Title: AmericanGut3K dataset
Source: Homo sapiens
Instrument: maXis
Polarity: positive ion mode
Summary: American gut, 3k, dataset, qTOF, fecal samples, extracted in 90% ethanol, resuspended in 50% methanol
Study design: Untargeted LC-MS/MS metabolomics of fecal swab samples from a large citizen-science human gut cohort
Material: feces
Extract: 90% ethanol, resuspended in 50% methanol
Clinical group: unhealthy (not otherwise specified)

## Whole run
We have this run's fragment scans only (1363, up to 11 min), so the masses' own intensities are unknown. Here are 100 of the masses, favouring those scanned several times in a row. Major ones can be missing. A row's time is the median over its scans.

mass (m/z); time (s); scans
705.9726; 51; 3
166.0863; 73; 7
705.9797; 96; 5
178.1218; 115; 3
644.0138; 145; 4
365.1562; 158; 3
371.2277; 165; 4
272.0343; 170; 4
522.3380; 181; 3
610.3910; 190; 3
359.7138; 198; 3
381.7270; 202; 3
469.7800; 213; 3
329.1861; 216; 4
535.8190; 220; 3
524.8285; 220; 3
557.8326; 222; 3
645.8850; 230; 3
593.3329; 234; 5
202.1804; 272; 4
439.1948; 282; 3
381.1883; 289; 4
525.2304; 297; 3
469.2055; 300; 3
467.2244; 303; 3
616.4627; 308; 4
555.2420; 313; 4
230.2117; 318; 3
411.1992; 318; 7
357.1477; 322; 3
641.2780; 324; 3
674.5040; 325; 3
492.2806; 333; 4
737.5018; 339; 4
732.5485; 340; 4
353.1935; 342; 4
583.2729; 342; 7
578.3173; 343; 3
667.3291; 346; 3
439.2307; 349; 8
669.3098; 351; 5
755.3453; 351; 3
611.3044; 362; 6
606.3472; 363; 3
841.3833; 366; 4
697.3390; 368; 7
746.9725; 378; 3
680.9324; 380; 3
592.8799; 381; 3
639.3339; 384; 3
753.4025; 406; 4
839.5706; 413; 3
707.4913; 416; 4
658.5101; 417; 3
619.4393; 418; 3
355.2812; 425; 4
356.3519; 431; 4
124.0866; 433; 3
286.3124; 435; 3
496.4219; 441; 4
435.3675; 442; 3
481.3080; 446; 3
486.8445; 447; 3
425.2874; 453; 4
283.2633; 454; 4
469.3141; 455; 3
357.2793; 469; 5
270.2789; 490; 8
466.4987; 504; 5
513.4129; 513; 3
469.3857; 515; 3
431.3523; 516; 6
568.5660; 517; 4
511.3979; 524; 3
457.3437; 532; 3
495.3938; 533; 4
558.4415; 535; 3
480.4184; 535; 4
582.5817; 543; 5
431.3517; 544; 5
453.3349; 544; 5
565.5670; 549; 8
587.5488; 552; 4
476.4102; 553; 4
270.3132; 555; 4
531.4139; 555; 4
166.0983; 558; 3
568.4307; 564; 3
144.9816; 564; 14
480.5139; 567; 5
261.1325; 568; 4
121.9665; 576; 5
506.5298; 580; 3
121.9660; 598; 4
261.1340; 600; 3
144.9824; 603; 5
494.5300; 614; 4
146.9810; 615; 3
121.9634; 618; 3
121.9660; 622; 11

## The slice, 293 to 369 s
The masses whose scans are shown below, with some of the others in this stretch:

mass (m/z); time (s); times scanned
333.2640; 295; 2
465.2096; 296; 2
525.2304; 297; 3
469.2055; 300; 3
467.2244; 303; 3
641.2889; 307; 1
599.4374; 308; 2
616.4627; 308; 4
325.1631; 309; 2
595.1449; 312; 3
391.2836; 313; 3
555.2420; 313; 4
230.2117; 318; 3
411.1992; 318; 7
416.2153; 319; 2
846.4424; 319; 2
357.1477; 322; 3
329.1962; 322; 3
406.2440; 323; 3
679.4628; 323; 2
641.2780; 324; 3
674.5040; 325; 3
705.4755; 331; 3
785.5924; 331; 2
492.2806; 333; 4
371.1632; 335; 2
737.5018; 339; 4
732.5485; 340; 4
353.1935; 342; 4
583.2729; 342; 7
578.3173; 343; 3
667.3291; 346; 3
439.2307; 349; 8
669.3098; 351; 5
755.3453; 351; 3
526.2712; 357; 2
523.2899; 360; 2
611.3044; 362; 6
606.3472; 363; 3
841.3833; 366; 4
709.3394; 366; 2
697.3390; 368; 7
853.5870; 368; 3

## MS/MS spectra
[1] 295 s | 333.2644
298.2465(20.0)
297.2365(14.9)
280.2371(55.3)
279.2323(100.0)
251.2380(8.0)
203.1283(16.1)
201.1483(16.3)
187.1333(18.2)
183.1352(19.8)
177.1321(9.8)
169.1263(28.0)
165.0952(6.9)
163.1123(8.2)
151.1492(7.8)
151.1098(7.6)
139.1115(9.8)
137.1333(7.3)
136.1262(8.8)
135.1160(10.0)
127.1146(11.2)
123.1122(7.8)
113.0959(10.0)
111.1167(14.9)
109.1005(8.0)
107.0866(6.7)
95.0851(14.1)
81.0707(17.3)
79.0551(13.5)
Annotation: Ion C18H37O5+, likely [M+H]+ of C18H36O5; structure open. Likely class: Fatty Acyls.
Peak formulas, by exact mass: 79.0551 = C6H7+; 81.0707 = C6H9+; 95.0851 = C7H11+; 109.1005 = C8H13+; 111.1167 = C8H15+; 113.0959 = C7H13O+; 135.1160 = C10H15+; 139.1115 = C9H15O+; 163.1123 = C11H15O+; 187.1333 = C10H19O3+; 201.1483 = C11H21O3+; 203.1283 = C10H19O4+; 251.2380 = C17H31O+; 279.2323 = C18H31O2+ loss of 3 H2O
Possible structures for C18H36O5 [M+H]+ (probability): 10,11,12-trihydroxyoctadecanoic acid, CCCCCCC(O)C(O)C(O)CCCCCCCCC(=O)O (0.09); 9,11,12-trihydroxyoctadecanoic acid, CCCCCCC(O)C(O)CC(O)CCCCCCCC(=O)O (0.04); 9,10,12-trihydroxyoctadecanoic acid, CCCCCCC(O)CC(O)C(O)CCCCCCCC(=O)O (0.04); Isophloionolic acid, O=C(O)CCCCCCCC(O)C(O)CCCCCCCCO (0.03); something else (0.80)

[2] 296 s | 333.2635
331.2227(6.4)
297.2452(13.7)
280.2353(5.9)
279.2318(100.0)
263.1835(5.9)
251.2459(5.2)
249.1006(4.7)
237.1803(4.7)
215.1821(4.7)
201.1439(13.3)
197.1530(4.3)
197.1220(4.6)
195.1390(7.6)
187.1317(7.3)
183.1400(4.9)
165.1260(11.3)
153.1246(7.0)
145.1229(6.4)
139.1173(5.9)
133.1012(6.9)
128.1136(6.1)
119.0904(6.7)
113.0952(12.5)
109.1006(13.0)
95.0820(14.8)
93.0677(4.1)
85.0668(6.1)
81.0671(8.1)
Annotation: Ion C18H37O5+, likely [M+H]+ of C18H36O5; structure open. A better scan would help confirm this.
Peak formulas, by exact mass: 109.1006 = C8H13+; 113.0952 = C7H13O+; 133.1012 = C10H13+; 145.1229 = C8H17O2+; 165.1260 = C11H17O+; 187.1317 = C10H19O3+; 263.1835 = C13H27O5+ loss of C5H10; 279.2318 = C18H31O2+ loss of 3 H2O

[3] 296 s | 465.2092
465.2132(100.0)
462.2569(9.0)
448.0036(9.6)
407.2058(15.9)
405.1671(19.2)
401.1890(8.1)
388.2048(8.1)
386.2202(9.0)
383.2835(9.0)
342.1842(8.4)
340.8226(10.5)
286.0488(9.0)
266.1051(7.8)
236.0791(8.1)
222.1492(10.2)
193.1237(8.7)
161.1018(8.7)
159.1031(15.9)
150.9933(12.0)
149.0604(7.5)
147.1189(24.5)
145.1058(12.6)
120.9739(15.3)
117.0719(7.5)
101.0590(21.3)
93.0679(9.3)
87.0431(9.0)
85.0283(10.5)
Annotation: Small ions: 87.0431 C4H7O2+, 85.0283 C4H5O2+. No confident formula. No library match.

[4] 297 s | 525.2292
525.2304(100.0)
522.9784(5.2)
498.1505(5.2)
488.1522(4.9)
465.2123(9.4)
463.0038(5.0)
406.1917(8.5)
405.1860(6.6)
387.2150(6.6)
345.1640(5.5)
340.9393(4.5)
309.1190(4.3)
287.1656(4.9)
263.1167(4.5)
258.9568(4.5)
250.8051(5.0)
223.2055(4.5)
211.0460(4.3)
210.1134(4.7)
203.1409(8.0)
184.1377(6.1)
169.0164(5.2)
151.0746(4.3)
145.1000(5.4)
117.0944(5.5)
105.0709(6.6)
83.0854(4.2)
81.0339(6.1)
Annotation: Ion formula probably C24H38NaO11+. A better scan would help confirm this.

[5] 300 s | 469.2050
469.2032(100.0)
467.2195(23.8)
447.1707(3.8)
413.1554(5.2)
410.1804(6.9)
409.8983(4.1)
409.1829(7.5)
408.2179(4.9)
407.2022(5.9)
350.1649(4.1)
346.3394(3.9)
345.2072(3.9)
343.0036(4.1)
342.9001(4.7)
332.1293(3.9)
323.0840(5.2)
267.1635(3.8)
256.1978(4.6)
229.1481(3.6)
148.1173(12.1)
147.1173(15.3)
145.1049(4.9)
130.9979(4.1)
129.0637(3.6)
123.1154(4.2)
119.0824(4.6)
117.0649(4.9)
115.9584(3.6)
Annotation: Ion formula probably C21H34NaO10+. A better scan would help confirm this.

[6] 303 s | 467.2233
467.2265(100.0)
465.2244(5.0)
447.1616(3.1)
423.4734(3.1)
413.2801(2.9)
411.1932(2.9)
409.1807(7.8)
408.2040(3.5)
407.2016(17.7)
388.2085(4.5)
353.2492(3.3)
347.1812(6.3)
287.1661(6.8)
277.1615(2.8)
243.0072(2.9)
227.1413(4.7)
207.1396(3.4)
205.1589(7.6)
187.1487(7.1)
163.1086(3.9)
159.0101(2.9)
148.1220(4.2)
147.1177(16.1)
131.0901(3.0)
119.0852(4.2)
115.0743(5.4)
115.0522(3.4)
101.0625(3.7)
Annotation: Mass differences fit C2H4O2 to 407.2016. Small ions: 119.0852 C9H11+. No confident formula. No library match.

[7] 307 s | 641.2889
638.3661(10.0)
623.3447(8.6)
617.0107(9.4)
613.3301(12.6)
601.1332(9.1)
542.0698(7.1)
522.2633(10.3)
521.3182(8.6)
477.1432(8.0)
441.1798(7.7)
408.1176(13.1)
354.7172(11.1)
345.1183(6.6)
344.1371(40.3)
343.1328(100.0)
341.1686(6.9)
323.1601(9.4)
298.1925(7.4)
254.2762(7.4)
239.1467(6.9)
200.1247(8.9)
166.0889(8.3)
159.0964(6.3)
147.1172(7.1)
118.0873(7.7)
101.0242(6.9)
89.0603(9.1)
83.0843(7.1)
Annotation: Small ions: 147.1172 C11H15+, 89.0603 C4H9O2+, 83.0843 C6H11+. No confident formula. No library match.

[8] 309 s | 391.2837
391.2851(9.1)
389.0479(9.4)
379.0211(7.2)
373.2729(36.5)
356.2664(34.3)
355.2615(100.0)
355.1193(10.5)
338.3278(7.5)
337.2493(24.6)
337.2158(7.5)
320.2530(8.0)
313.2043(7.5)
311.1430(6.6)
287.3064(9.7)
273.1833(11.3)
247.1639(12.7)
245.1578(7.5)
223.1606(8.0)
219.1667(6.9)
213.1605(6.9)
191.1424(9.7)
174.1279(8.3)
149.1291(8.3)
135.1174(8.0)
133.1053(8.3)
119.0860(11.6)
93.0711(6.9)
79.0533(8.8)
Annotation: Composition C24H39O4+; not identified further. Likely class: Steroids and steroid derivatives.
Peak formulas, by exact mass: 79.0533 = C6H7+; 119.0860 = C9H11+; 135.1174 = C10H15+; 191.1424 = C13H19O+; 273.1833 = C18H25O2+; 355.2615 = C24H35O2+ loss of 2 H2O; 373.2729 = C24H37O3+ loss of H2O; 391.2851 = precursor

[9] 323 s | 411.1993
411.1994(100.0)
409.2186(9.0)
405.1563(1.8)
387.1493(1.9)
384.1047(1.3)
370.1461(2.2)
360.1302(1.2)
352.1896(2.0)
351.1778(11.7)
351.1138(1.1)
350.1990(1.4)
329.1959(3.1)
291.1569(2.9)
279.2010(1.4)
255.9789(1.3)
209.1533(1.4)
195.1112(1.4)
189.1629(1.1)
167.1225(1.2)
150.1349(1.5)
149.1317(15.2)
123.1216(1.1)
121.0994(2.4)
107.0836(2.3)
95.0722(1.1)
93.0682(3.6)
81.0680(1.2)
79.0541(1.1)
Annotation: Ion C19H32NaO8+, likely [M+Na]+ of C19H32O8; structure open. Likely class: Carboxylic acids and derivatives.
Peak formulas, by exact mass: 79.0541 = C6H7+; 149.1317 = C11H17+; 189.1629 = C14H21+; 209.1533 = C13H21O2+; 329.1959 = C17H29O6+ loss of C2H3NaO2; 351.1778 = C17H28NaO6+ loss of C2H4O2; 352.1896 = C19H28O6+•; 411.1994 = precursor

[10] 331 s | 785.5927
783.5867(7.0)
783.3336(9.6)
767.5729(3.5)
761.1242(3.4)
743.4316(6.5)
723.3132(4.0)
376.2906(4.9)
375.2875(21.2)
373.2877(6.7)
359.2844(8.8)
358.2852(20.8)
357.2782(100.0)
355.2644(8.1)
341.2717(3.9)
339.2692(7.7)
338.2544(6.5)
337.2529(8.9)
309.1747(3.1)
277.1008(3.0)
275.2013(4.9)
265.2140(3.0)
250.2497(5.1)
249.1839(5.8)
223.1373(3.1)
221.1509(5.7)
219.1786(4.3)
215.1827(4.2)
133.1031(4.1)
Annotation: Composition C48H81O8+; not identified further. Likely class: Steroids and steroid derivatives.
Peak formulas, by exact mass: 249.1839 = C16H25O2+; 275.2013 = C18H27O2+; 337.2529 = C24H33O+; 339.2692 = C24H35O+; 355.2644 = C24H35O2+; 357.2782 = C24H37O2+; 358.2852 = C24H38O2+•; 373.2877 = C28H37+; 375.2875 = C24H39O3+

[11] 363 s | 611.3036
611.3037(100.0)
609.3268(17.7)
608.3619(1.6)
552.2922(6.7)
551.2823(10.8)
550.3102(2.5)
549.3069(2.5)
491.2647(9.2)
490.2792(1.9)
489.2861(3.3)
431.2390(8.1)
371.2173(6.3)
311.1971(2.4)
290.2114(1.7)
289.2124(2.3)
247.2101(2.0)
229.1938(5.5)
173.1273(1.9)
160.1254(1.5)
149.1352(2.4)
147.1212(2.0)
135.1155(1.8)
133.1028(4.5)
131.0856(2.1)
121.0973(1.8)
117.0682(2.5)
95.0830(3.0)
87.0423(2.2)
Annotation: Ion formula probably C29H48NaO12+. A better scan would help confirm this.
Peak formulas, by exact mass: 131.0856 = C10H11+; 135.1155 = C10H15+; 229.1938 = C17H25+; 289.2124 = C17H30NaO2+; 311.1971 = C19H28NaO2+; 371.2173 = C21H32NaO4+; 431.2390 = C23H36NaO6+; 489.2861 = C28H41O7+; 490.2792 = C24H42O10+•; 491.2647 = C27H39O8+; 550.3102 = C28H47NaO9+•; 551.2823 = C27H44NaO10+ loss of C2H4O2; 611.3037 = precursor

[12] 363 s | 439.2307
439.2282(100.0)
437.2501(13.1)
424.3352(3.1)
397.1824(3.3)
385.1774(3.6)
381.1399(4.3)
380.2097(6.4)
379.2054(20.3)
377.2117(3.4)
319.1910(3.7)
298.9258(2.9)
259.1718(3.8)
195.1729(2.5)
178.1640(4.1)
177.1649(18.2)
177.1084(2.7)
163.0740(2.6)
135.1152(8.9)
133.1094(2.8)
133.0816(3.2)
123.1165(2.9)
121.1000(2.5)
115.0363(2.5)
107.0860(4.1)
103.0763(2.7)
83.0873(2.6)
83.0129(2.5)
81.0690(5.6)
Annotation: Ion formula probably C21H36NaO8+. A better scan would help confirm this.

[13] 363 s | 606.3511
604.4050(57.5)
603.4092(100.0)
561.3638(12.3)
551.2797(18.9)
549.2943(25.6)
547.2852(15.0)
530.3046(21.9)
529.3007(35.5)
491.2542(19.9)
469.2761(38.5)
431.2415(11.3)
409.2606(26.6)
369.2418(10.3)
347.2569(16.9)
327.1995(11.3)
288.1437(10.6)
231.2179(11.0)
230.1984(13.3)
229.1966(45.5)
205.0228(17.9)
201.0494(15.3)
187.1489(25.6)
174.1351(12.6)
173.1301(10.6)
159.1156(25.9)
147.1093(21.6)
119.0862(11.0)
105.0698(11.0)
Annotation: Ion formula probably C29H52NO12+. A better scan would help confirm this.

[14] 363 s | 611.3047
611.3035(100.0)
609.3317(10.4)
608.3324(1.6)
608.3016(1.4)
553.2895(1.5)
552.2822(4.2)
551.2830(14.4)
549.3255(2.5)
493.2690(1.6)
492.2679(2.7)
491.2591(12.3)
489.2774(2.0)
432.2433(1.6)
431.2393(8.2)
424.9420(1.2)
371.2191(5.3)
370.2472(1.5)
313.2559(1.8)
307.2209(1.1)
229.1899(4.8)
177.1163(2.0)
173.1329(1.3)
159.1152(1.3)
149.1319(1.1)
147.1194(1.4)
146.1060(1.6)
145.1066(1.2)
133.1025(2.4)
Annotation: Ion formula probably C29H48NaO12+. A better scan would help confirm this.
Peak formulas, by exact mass: 149.1319 = C11H17+; 173.1329 = C13H17+; 370.2472 = C22H35NaO3+•; 371.2191 = C21H32NaO4+; 431.2393 = C23H36NaO6+; 491.2591 = C25H40NaO8+; 611.3035 = precursor

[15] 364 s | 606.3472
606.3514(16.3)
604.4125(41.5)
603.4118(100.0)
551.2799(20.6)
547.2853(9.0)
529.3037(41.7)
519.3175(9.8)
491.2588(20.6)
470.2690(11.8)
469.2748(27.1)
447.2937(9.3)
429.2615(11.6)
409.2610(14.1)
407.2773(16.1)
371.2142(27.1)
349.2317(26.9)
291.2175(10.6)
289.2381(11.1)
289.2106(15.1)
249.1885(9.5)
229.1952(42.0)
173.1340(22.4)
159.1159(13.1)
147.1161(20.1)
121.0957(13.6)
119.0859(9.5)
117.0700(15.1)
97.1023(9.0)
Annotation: Ion formula probably C29H52NO12+. A better scan would help confirm this.

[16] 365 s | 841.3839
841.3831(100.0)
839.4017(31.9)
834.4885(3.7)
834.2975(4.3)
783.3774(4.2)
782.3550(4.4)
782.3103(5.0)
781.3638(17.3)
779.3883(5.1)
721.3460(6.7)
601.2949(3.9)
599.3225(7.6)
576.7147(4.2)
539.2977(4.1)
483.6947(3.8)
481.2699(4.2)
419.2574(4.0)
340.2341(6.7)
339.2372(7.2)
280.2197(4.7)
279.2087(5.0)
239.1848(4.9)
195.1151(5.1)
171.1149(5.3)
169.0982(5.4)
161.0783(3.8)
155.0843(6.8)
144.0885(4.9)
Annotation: Ion formula probably C41H54N8NaO10+. A better scan would help confirm this.
Peak formulas, by exact mass: 155.0843 = C12H11+; 280.2197 = C11H27N7Na+; 779.3883 = C40H52N8NaO7+ loss of CH2O3; 781.3638 = C39H50N8NaO8+ loss of C2H4O2; 782.3103 = C38H45N7NaO10+ loss of C3H9N; 782.3550 = C40H51N6NaO9+•; 841.3831 = precursor

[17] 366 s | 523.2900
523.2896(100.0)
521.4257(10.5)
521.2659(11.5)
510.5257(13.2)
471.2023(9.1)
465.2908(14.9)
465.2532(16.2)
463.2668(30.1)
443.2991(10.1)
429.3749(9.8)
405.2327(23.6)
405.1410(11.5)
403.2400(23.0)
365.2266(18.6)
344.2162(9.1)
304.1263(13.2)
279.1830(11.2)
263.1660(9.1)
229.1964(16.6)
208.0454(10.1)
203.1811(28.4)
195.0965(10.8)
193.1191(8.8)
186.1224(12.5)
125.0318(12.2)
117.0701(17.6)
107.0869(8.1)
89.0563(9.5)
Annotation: Ion formula probably C26H44NaO9+. A better scan would help confirm this.

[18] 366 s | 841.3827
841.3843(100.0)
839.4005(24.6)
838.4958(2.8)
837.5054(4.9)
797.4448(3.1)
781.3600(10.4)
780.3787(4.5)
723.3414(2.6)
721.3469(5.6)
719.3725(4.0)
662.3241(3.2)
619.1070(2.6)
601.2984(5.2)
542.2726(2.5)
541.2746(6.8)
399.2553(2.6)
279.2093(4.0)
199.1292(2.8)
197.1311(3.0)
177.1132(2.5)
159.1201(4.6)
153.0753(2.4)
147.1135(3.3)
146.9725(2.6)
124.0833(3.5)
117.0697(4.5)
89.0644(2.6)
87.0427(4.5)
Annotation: Ion formula probably C41H54N8NaO10+. A better scan would help confirm this.
Peak formulas, by exact mass: 117.0697 = C9H9+; 197.1311 = C15H17+; 781.3600 = C39H50N8NaO8+ loss of C2H4O2; 841.3843 = precursor

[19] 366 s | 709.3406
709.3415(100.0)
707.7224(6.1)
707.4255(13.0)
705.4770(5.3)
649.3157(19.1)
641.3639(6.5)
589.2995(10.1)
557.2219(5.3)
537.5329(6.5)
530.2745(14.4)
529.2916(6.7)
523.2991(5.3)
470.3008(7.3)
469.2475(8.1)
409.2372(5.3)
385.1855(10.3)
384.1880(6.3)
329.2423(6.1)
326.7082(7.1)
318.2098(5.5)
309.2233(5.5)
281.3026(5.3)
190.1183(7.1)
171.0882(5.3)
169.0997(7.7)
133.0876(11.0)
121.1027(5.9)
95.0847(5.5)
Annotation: Ion formula probably C34H54NaO14+.

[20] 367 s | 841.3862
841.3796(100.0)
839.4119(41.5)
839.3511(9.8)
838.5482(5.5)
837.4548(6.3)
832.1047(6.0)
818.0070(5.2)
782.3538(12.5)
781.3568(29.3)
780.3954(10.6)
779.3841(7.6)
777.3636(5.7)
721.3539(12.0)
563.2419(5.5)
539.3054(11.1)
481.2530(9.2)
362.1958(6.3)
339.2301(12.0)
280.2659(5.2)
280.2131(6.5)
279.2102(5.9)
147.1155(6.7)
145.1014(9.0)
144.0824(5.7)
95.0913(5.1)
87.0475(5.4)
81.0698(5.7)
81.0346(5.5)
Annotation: Ion formula probably C41H54N8NaO10+. A better scan would help confirm this.
Peak formulas, by exact mass: 81.0698 = C6H9+; 145.1014 = C11H13+; 147.1155 = C11H15+; 279.2102 = C21H27+; 280.2131 = C14H26N5O+; 779.3841 = C40H52N8NaO7+ loss of CH2O3; 782.3538 = C41H48N7O9+; 841.3796 = precursor

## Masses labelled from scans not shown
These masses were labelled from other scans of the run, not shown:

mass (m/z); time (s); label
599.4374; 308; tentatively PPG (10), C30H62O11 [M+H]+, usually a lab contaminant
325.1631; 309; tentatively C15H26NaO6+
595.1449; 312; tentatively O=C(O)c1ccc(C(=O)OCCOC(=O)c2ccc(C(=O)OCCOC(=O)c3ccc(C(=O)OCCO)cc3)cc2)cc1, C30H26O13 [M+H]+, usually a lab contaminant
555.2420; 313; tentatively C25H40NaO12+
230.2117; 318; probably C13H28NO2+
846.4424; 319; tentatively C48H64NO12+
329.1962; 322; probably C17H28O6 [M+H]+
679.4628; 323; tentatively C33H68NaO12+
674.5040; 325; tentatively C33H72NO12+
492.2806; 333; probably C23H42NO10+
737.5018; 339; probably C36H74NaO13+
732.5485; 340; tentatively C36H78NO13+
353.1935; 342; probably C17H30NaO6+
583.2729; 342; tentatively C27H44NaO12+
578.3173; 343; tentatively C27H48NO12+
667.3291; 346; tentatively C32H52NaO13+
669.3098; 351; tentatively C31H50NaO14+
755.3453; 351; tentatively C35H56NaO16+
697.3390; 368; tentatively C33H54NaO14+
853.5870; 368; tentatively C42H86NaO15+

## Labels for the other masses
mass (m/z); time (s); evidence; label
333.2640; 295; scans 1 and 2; probably C18H36O5 [M+H]+
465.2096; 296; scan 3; not assigned
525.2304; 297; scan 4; tentatively C24H38NaO11+
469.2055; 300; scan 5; tentatively C21H34NaO10+
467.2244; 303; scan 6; not assigned
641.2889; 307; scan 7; not assigned
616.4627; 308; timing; probably [M+NH4]+ of the molecule that gives 599.4374 (tentatively PPG (10)), usually a lab contaminant
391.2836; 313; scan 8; C24H39O4+
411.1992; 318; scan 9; probably C19H32O8 [M+Na]+
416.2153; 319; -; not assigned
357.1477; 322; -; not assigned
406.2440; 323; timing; probably [M+NH4]+ of the molecule that gives 411.1992 (C19H32O8)
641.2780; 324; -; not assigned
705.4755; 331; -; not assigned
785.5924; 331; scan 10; C48H81O8+
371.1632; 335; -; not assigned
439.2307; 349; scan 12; tentatively C21H36NaO8+
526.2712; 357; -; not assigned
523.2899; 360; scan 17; tentatively C26H44NaO9+
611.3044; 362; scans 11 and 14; tentatively C29H48NaO12+
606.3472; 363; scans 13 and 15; tentatively C29H52NO12+
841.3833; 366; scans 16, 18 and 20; tentatively C41H54N8NaO10+
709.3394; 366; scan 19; tentatively C34H54NaO14+

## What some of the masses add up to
- At 308 s, 2 masses probably come from one molecule, tentatively PPG (10) (C30H62O11), usually a lab contaminant: 599.4374 [M+H]+ and 616.4627 [M+NH4]+.
- At 318 s, 2 masses probably come from one molecule, C19H32O8: 411.1992 [M+Na]+ and 406.2440 [M+NH4]+.